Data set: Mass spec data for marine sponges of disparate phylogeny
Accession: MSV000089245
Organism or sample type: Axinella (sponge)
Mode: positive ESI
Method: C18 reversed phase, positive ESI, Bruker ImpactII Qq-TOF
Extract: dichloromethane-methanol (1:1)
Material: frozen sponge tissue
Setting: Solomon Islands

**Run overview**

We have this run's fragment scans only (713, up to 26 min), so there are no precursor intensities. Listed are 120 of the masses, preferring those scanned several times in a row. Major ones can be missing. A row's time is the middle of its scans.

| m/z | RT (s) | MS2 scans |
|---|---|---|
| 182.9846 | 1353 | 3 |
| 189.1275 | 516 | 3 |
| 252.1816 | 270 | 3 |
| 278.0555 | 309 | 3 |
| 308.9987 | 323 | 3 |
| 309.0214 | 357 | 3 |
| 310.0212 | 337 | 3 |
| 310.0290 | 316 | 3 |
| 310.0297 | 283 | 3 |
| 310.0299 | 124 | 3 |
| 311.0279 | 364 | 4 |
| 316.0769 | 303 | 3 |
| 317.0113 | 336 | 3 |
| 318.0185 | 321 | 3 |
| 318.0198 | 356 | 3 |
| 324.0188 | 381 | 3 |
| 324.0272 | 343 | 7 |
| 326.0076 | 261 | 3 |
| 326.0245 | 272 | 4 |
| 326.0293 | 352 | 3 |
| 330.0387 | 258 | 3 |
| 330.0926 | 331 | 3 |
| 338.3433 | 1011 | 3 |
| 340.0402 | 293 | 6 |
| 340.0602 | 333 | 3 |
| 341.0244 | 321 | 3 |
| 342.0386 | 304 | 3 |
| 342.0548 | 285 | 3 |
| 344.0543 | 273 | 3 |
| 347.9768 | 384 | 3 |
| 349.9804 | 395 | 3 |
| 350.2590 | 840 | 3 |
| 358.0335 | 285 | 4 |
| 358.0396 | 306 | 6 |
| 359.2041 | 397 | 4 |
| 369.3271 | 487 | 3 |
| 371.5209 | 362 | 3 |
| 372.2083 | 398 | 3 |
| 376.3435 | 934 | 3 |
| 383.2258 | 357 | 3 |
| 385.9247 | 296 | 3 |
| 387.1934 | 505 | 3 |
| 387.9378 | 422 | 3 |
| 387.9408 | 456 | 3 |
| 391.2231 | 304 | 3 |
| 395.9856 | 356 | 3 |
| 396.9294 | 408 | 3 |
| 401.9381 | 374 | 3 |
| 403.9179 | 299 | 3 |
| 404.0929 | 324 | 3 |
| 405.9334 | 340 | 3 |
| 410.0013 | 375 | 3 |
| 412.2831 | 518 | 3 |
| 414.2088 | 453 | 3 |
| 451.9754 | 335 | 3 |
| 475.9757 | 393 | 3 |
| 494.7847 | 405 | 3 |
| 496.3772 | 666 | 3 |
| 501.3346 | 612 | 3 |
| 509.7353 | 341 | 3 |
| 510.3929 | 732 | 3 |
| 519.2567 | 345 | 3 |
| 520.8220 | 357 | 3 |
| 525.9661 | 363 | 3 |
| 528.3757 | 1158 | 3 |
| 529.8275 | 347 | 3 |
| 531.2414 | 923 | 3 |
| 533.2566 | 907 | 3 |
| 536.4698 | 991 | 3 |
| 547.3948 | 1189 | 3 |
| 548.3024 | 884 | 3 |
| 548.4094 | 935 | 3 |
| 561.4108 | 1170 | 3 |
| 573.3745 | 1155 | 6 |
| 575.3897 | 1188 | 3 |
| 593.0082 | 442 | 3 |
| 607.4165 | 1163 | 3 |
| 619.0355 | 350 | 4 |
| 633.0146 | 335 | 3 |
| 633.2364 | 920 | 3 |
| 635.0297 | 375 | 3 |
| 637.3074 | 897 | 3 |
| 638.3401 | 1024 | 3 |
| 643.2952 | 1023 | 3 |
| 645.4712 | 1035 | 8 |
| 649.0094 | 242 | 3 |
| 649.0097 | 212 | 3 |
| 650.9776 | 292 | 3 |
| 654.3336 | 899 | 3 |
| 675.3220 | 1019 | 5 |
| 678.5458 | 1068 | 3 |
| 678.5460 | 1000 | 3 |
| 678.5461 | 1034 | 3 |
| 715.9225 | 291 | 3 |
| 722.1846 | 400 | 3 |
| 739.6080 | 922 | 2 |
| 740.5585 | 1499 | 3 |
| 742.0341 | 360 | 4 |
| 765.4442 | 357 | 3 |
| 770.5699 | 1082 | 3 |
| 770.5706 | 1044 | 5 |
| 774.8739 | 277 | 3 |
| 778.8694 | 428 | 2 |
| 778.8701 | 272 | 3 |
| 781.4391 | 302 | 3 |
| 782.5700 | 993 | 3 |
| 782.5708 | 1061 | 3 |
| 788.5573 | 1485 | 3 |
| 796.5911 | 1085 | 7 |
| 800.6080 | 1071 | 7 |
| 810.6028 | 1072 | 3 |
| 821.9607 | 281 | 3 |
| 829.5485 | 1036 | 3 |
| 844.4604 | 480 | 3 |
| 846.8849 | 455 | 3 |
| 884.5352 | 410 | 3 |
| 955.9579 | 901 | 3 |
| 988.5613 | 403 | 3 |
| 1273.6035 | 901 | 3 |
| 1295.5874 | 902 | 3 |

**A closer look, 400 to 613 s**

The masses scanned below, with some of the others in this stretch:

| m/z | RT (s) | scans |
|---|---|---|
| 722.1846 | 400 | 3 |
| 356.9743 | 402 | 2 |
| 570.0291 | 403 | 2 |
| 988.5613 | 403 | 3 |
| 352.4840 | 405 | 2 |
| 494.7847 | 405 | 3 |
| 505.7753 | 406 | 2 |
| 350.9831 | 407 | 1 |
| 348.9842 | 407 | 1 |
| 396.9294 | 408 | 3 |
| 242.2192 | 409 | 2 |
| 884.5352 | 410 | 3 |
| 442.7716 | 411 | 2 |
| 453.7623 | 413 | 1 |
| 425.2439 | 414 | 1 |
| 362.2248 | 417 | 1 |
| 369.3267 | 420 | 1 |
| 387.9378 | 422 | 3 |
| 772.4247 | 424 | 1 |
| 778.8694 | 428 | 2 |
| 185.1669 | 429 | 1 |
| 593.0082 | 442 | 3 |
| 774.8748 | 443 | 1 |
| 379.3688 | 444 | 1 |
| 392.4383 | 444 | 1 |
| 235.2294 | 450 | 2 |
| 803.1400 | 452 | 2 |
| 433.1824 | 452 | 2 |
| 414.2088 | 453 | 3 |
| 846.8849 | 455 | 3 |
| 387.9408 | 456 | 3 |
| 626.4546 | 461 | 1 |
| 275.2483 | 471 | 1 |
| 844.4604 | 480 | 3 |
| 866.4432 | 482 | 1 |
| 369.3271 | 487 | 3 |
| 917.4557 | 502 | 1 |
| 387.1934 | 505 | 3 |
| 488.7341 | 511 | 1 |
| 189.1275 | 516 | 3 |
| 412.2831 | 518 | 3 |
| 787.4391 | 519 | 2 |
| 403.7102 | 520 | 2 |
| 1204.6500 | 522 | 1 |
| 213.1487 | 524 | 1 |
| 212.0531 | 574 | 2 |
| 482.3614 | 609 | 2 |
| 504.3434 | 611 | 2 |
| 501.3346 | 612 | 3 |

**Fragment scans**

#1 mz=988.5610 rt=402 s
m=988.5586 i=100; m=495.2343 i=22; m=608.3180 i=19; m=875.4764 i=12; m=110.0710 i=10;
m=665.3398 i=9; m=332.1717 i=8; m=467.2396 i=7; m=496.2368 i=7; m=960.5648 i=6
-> Likely formula C50H73N11O10 ([M+H]+, ion C50H74N11O10+).
Fragment ions: 110.0710: C5H8N3+; 960.5648: C49H74N11O9+ (CO lost); 988.5586: C50H74N11O10+ precursor

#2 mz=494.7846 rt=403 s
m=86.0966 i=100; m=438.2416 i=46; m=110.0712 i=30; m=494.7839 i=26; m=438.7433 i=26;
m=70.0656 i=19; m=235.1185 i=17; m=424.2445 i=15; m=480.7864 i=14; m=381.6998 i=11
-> By mass alone: 86.0966 C5H12N+, 70.0656 C4H8N+. Formula: undetermined. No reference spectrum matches.

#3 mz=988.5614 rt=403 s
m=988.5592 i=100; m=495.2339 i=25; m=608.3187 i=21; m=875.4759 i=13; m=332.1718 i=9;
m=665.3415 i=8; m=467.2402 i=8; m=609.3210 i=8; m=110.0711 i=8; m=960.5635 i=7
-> Likely formula C50H73N11O10 ([M+H]+, ion C50H74N11O10+).
Fragment ions: 110.0711: C5H8N3+; 960.5635: C49H74N11O9+ (CO lost); 988.5592: C50H74N11O10+ precursor

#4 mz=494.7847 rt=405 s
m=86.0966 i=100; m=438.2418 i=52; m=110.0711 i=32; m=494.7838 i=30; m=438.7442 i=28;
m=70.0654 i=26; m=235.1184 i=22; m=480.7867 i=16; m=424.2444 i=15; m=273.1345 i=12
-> By mass alone: 86.0966 C5H12N+, 70.0654 C4H8N+. Formula: undetermined. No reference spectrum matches.

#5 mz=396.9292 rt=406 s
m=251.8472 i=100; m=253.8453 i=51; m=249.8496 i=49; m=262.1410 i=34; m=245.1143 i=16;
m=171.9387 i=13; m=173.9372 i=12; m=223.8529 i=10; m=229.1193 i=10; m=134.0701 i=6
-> Reads as inorganic or metal-containing ion.

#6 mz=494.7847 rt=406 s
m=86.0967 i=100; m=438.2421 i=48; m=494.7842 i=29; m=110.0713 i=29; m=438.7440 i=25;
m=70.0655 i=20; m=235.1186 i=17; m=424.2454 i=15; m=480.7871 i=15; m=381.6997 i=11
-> By mass alone: 86.0967 C5H12N+, 70.0655 C4H8N+. Formula: undetermined. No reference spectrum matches.

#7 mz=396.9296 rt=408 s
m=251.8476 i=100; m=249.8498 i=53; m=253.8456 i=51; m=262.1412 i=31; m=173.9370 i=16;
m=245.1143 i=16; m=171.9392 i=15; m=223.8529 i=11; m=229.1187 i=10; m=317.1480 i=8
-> Reads as inorganic or metal-containing ion.

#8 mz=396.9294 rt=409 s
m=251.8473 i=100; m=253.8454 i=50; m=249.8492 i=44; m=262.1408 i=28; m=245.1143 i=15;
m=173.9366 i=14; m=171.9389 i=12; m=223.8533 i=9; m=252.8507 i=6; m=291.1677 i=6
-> Reads as inorganic or metal-containing ion.

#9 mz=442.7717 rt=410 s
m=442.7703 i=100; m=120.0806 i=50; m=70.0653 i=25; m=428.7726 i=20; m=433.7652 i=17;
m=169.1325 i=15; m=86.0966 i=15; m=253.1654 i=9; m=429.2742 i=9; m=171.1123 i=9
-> By mass alone: 86.0966 C5H12N+, 70.0653 C4H8N+. Formula: undetermined. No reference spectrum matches.

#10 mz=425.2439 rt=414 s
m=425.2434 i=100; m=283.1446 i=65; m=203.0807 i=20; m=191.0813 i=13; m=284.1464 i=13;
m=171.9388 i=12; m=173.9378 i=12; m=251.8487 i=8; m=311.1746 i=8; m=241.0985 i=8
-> Likely formula C25H32N2O4 ([M+H]+, ion C25H33N2O4+). This scan alone may not settle the call.
Fragment ions: 191.0813: C10H11N2O2+; 203.0807: C11H11N2O2+; 241.0985: C14H13N2O2+; 283.1446: C17H19N2O2+; 311.1746: C19H23N2O2+; 425.2434: C25H33N2O4+ precursor

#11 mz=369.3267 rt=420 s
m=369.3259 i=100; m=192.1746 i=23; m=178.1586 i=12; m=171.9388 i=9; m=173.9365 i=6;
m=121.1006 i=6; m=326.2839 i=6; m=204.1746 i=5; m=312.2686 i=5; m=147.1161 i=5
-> Likely formula C25H40N2 ([M+H]+, ion C25H41N2+).
Fragment ions: 121.1006: C9H13+; 147.1161: C11H15+; 178.1586: C12H20N+; 192.1746: C13H22N+; 204.1746: C14H22N+; 312.2686: C22H34N+ (C3H7N lost); 326.2839: C23H36N+ (C2H5N lost); 369.3259: C25H41N2+ precursor
Ranked candidates for C25H40N2 [M+H]+: Haliclonadiamine, C1=CC2C(CC3CCCCC32)NCCCNC2CC3CCCCC3C2C=C1, p=0.30; 1,3-bis(1-tricyclo[5.3.1.03,9]undecanyl)imidazolidine, C1CC2CC3CC(N4CCN(C56CC7CCCC(C5)C(C7)C6)C4)(C2)CC3C1, p=0.08; 1,4-bis(2-adamantyl)-1,4-diazepane, C1CN(C2C3CC4CC(C3)CC2C4)CCN(C2C3CC4CC(C3)CC2C4)C1, p=0.06; other, p=0.56

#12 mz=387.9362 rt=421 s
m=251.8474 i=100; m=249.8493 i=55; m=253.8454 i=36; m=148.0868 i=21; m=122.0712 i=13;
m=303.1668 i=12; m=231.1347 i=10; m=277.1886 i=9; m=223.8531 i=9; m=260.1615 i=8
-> Tentative composition C11H12Br2N5O+.
Fragment ions: 122.0712: C6H8N3+; 148.0868: C8H10N3+; 249.8493: C5H2Br2NO+

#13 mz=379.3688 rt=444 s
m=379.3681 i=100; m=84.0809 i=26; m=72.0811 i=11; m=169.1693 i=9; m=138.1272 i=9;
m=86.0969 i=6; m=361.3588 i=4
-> Likely formula C24H46N2O ([M+H]+, ion C24H47N2O+).
Fragment ions: 72.0811: C4H10N+; 84.0809: C5H10N+; 86.0969: C5H12N+; 138.1272: C9H16N+; 169.1693: C10H21N2+; 361.3588: C24H45N2+ (H2O lost); 379.3681: C24H47N2O+ precursor

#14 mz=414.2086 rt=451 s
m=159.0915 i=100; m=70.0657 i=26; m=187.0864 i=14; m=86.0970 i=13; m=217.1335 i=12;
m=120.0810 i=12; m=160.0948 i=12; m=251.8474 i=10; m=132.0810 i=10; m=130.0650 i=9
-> By mass alone: 132.0810 C9H10N+, 120.0810 C8H10N+, 86.0970 C5H12N+, 70.0657 C4H8N+. Formula: undetermined. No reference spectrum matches.

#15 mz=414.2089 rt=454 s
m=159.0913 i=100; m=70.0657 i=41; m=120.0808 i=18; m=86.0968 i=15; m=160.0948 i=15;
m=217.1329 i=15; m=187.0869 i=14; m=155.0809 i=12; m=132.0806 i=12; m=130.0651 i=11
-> By mass alone: 120.0808 C8H10N+, 86.0968 C5H12N+, 70.0657 C4H8N+. Formula: undetermined. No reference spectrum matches.

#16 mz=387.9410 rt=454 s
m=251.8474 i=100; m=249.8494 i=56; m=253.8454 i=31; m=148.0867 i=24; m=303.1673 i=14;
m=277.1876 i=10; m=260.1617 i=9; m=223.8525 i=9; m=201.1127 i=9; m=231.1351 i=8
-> Tentative composition C11H12Br2N5O+. Some main peaks are unassigned, so the spectrum may be mixed.

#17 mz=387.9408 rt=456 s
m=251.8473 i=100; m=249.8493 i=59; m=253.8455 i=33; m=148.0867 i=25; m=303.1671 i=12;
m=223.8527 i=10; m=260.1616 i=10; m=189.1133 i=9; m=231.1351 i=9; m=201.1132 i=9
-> Tentative composition C11H12Br2N5O+. Some main peaks are unassigned, so the spectrum may be mixed.

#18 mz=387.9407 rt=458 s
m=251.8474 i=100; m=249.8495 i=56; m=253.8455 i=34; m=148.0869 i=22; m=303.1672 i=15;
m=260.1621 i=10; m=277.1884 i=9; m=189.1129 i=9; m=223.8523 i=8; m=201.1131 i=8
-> Tentative composition C11H12Br2N5O+. Some main peaks are unassigned, so the spectrum may be mixed.

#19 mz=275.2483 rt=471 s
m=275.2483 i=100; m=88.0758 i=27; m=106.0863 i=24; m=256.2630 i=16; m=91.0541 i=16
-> Tentative composition C18H31N2+. Another ion of the same compound would help confirm this.

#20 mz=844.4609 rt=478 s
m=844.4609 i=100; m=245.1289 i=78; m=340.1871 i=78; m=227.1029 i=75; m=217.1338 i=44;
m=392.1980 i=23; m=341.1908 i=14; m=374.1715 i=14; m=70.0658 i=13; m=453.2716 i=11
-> By mass alone: 70.0658 C4H8N+. Formula: undetermined. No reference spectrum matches.

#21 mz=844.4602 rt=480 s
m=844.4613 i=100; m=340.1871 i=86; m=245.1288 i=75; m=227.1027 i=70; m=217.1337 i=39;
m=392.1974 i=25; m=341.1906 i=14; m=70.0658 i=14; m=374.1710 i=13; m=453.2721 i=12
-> By mass alone: 70.0658 C4H8N+. Formula: undetermined. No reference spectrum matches.

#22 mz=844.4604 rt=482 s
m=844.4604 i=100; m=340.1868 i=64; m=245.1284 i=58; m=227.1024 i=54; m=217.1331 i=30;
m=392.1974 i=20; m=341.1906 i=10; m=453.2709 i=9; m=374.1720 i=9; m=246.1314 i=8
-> Formula: undetermined. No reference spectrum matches.

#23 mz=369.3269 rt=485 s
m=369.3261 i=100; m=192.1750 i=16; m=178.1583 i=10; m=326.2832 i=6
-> Likely formula C25H40N2 ([M+H]+, ion C25H41N2+).
Fragment ions: 178.1583: C12H20N+; 192.1750: C13H22N+; 326.2832: C23H36N+ (C2H5N lost); 369.3261: C25H41N2+ precursor
Ranked candidates for C25H40N2 [M+H]+: 1,4-bis(2-adamantyl)-1,4-diazepane, C1CN(C2C3CC4CC(C3)CC2C4)CCN(C2C3CC4CC(C3)CC2C4)C1, p=0.12; Haliclonadiamine, C1=CC2C(CC3CCCCC32)NCCCNC2CC3CCCCC3C2C=C1, p=0.06; other, p=0.82

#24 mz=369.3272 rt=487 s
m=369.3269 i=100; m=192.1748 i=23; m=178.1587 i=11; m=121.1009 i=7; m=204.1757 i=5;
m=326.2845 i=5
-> Likely formula C25H40N2 ([M+H]+, ion C25H41N2+).
Fragment ions: 121.1009: C9H13+; 178.1587: C12H20N+; 192.1748: C13H22N+; 204.1757: C14H22N+; 326.2845: C23H36N+ (C2H5N lost); 369.3269: C25H41N2+ precursor
Ranked candidates for C25H40N2 [M+H]+: Haliclonadiamine, C1=CC2C(CC3CCCCC32)NCCCNC2CC3CCCCC3C2C=C1, p=0.07; 1,4-bis(2-adamantyl)-1,4-diazepane, C1CN(C2C3CC4CC(C3)CC2C4)CCN(C2C3CC4CC(C3)CC2C4)C1, p=0.05; 1,3-bis(1-tricyclo[5.3.1.03,9]undecanyl)imidazolidine, C1CC2CC3CC(N4CCN(C56CC7CCCC(C5)C(C7)C6)C4)(C2)CC3C1, p=0.05; other, p=0.83

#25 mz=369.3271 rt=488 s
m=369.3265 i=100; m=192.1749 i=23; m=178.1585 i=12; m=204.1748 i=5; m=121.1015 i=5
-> Likely formula C25H40N2 ([M+H]+, ion C25H41N2+).
Fragment ions: 121.1015: C9H13+; 178.1585: C12H20N+; 192.1749: C13H22N+; 204.1748: C14H22N+; 369.3265: C25H41N2+ precursor
Ranked candidates for C25H40N2 [M+H]+: Haliclonadiamine, C1=CC2C(CC3CCCCC32)NCCCNC2CC3CCCCC3C2C=C1, p=0.07; 1,4-bis(2-adamantyl)-1,4-diazepane, C1CN(C2C3CC4CC(C3)CC2C4)CCN(C2C3CC4CC(C3)CC2C4)C1, p=0.05; 1,3-bis(1-tricyclo[5.3.1.03,9]undecanyl)imidazolidine, C1CC2CC3CC(N4CCN(C56CC7CCCC(C5)C(C7)C6)C4)(C2)CC3C1, p=0.05; other, p=0.83

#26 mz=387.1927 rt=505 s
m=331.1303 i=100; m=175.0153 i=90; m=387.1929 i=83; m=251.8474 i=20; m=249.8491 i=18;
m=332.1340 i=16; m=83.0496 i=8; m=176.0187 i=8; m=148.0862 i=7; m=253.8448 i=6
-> Tentative composition C19H32O6P+.
Fragment ions: 83.0496: C5H7O+; 175.0153: C6H8O4P+; 331.1303: C15H24O6P+ (C4H8 lost); 387.1929: C19H32O6P+ precursor
Ranked candidates for C19H31O6P [M+H]+: CC(C)(C)c1ccc(OP2(=O)OCC(CO)(CO)CO2)c(C(C)(C)C)c1 (in silico), p=0.18; other, p=0.82

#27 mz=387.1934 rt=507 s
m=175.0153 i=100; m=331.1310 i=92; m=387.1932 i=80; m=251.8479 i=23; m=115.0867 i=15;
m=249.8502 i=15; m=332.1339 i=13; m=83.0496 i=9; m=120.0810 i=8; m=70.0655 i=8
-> Tentative composition C21H27N2O5+. This scan alone may not settle the call.
Fragment ions: 70.0655: C4H8N+; 83.0496: C5H7O+; 115.0867: C5H11N2O+; 120.0810: C8H10N+; 331.1310: C17H19N2O5+ (C4H8 lost); 387.1932: C21H27N2O5+ precursor

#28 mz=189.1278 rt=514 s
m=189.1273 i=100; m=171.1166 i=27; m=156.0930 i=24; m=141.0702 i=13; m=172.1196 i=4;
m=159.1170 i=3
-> Likely formula C13H16O ([M+H]+, ion C13H17O+).
Fragment ions: 141.0702: C11H9+; 159.1170: C12H15+ (CH2O lost); 171.1166: C13H15+ (H2O lost); 189.1273: C13H17O+ precursor

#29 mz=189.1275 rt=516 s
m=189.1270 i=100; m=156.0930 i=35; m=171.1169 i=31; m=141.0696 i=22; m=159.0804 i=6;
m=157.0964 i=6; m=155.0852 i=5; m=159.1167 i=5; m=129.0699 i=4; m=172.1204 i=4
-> The ion is C13H17O+.
Fragment ions: 129.0699: C10H9+ (C3H8O lost); 141.0696: C11H9+; 155.0852: C12H11+; 159.0804: C11H11O+ (C2H6 lost); 159.1167: C12H15+ (CH2O lost); 171.1169: C13H15+ (H2O lost); 189.1270: C13H17O+ precursor

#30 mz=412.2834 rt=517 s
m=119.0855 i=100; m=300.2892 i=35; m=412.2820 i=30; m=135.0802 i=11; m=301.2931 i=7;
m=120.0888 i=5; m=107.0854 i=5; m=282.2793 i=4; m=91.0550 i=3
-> Ranked ion formulas (unconfirmed): C19H43NO6P+, score 0.38. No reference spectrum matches.

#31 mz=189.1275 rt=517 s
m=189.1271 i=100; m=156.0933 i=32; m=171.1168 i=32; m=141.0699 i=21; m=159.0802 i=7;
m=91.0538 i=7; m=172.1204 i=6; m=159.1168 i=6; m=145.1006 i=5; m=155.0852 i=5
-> The ion is C13H17O+.
Fragment ions: 91.0538: C7H7+ (C6H10O lost); 141.0699: C11H9+; 145.1006: C11H13+ (C2H4O lost); 155.0852: C12H11+; 159.0802: C11H11O+ (C2H6 lost); 159.1168: C12H15+ (CH2O lost); 171.1168: C13H15+ (H2O lost); 189.1271: C13H17O+ precursor

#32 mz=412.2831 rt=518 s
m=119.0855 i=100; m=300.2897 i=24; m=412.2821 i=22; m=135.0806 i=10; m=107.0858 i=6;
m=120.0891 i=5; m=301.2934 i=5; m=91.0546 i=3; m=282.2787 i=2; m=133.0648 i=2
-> By mass alone: 107.0858 C8H11+. Ranked ion formulas (unconfirmed): C21H38N3O5+, score 0.09. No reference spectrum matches.

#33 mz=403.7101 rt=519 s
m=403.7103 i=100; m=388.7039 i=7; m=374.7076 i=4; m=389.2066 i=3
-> Reads as inorganic or metal-containing ion.

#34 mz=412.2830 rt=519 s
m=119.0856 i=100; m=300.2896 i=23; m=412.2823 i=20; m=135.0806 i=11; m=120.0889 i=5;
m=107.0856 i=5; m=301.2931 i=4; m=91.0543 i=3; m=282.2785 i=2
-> By mass alone: 119.0856 C9H11+. Ranked ion formulas (unconfirmed): C21H38N3O5+, score 0.12. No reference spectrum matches.

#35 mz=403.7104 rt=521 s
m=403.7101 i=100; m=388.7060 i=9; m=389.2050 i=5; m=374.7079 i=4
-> Reads as inorganic or metal-containing ion.

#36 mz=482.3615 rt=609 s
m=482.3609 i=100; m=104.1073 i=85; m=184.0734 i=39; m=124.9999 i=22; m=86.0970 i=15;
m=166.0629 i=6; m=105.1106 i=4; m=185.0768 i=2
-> LPC O-16:0, C24H52NO6P, [M+H]+ (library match). Compound class: ether lysophosphatidylcholine.
Fragment ions: 86.0970: C5H12N+; 104.1073: C5H14NO+; 124.9999: C2H6O4P+; 166.0629: C5H13NO3P+; 184.0734: C5H15NO4P+; 482.3609: C24H53NO6P+ precursor

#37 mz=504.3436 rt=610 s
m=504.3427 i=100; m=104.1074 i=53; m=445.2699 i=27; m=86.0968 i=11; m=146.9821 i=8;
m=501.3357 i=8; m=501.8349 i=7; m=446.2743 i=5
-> Appears at about the same time as scan 36, and together they fit one molecule, C24H52NO6P, as [M+H]+ there and [M+Na]+ here. A weak lead: LPC O-16:0, C24H52NO6P, [M+Na]+.
Fragment ions: 86.0968: C5H12N+; 104.1074: C5H14NO+; 146.9821: C2H5NaO4P+; 445.2699: C21H43NaO6P+ (C3H9N lost); 504.3427: C24H52NNaO6P+ precursor

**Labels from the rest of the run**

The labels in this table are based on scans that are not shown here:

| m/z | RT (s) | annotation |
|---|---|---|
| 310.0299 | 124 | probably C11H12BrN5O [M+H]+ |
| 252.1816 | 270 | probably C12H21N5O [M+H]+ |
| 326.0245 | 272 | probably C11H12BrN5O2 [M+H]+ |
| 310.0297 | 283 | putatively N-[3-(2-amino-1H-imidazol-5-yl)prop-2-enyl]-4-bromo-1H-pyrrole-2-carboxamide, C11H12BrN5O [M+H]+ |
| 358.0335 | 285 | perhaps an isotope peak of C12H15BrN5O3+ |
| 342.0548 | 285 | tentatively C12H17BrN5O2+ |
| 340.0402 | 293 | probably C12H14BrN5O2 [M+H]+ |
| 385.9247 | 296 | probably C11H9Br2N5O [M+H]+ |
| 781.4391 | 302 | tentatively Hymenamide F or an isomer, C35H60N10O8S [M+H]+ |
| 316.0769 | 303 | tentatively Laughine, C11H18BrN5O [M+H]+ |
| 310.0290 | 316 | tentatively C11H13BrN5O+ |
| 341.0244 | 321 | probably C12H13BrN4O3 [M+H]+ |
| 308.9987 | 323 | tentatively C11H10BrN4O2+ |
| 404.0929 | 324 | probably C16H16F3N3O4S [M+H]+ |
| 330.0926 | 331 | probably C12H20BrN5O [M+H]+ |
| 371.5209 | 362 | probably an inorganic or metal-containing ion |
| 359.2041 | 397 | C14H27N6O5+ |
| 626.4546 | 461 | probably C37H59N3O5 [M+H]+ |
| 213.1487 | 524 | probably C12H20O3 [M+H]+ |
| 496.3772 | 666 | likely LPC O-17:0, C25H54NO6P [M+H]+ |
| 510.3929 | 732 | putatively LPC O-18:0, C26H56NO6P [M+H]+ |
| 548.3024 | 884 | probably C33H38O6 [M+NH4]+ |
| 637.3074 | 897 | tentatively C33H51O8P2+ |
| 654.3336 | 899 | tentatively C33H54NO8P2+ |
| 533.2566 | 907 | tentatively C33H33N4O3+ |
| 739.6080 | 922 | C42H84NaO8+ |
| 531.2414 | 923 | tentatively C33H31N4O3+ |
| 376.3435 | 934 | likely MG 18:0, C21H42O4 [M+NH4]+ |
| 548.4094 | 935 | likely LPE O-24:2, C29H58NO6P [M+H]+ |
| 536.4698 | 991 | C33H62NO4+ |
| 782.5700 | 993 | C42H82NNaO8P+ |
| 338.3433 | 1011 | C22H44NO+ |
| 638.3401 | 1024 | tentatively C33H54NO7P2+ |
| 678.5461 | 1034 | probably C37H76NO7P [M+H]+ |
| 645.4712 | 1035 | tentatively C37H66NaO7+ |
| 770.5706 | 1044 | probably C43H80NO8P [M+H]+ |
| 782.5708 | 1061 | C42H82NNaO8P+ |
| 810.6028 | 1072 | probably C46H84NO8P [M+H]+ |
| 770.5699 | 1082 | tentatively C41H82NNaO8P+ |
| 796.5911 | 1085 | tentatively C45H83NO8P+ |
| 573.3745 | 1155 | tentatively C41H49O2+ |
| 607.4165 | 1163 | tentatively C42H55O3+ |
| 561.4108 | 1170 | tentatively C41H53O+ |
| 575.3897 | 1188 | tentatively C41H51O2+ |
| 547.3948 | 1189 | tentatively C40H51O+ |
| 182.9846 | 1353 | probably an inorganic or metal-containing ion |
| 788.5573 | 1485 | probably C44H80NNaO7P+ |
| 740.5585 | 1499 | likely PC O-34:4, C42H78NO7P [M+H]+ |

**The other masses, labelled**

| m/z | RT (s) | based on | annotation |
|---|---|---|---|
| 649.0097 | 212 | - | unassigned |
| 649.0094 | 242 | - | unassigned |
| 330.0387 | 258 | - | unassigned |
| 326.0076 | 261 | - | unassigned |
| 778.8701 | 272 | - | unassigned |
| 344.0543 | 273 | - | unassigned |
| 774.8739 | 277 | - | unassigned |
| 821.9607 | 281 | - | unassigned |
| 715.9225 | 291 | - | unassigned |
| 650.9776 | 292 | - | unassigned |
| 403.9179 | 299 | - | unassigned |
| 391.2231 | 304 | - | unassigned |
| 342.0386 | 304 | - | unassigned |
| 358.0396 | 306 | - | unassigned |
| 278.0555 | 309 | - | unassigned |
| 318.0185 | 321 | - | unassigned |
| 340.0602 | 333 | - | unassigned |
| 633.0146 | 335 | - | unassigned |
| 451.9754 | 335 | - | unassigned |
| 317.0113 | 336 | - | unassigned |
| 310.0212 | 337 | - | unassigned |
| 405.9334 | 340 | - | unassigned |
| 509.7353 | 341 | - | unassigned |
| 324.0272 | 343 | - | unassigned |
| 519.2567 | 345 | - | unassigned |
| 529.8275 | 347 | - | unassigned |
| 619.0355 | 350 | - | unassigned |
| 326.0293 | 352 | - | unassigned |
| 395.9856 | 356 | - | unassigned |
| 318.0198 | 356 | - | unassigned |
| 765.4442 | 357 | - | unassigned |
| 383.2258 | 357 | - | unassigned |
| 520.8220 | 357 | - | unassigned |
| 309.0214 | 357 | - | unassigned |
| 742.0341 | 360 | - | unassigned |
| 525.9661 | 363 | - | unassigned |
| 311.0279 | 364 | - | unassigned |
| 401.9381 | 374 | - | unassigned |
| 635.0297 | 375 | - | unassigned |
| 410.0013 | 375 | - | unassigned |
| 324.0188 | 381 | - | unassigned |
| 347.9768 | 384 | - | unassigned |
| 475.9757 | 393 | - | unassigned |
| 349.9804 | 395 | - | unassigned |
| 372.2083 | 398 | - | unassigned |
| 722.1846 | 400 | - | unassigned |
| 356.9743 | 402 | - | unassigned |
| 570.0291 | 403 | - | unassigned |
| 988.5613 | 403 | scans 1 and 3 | probably C50H73N11O10 [M+H]+ |
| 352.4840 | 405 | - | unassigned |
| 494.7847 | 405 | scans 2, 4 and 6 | unassigned |
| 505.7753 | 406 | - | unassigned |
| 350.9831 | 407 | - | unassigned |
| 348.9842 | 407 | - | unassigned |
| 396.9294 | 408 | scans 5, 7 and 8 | probably an inorganic or metal-containing ion |
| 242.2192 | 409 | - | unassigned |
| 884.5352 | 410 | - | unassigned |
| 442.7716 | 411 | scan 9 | unassigned |
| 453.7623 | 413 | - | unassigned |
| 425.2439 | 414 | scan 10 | probably C25H32N2O4 [M+H]+ |
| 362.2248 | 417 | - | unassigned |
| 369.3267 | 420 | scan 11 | probably C25H40N2 [M+H]+ |
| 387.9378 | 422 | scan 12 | tentatively C11H12Br2N5O+ |
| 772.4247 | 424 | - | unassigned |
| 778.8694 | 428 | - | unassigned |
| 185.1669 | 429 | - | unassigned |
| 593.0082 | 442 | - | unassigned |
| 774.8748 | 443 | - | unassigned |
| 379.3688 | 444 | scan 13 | probably C24H46N2O [M+H]+ |
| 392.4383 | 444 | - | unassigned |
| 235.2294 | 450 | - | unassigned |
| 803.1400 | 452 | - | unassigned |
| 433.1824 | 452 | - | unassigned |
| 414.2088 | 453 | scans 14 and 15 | unassigned |
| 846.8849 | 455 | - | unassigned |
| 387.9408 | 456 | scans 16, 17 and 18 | tentatively C11H12Br2N5O+ (the spectrum may be mixed) |
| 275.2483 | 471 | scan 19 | tentatively C18H31N2+ |
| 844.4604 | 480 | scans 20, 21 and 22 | unassigned |
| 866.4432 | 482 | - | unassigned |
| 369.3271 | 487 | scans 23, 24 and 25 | probably C25H40N2 [M+H]+ |
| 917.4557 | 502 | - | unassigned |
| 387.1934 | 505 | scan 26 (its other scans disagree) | tentatively C19H32O6P+ |
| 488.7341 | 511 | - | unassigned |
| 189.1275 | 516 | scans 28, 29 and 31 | probably C13H16O [M+H]+ |
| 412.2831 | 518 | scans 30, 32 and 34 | unassigned |
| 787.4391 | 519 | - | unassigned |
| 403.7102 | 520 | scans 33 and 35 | probably an inorganic or metal-containing ion |
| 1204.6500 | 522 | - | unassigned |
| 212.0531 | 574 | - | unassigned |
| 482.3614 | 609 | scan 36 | putatively LPC O-16:0, C24H52NO6P [M+H]+ |
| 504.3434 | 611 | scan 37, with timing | probably [M+Na]+ of the molecule that gives 482.3614 (putatively LPC O-16:0) |
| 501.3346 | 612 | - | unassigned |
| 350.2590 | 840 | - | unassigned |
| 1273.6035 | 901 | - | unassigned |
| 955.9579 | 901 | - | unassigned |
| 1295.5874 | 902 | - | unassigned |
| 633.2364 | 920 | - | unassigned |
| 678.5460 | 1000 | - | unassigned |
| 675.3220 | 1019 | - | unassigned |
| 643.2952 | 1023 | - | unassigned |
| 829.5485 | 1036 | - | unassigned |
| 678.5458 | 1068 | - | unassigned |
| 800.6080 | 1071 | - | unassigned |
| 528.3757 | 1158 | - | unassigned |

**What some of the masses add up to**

- At 609 s, 2 masses probably come from one molecule, putatively LPC O-16:0 (C24H52NO6P): 482.3614 [M+H]+ and 504.3434 [M+Na]+.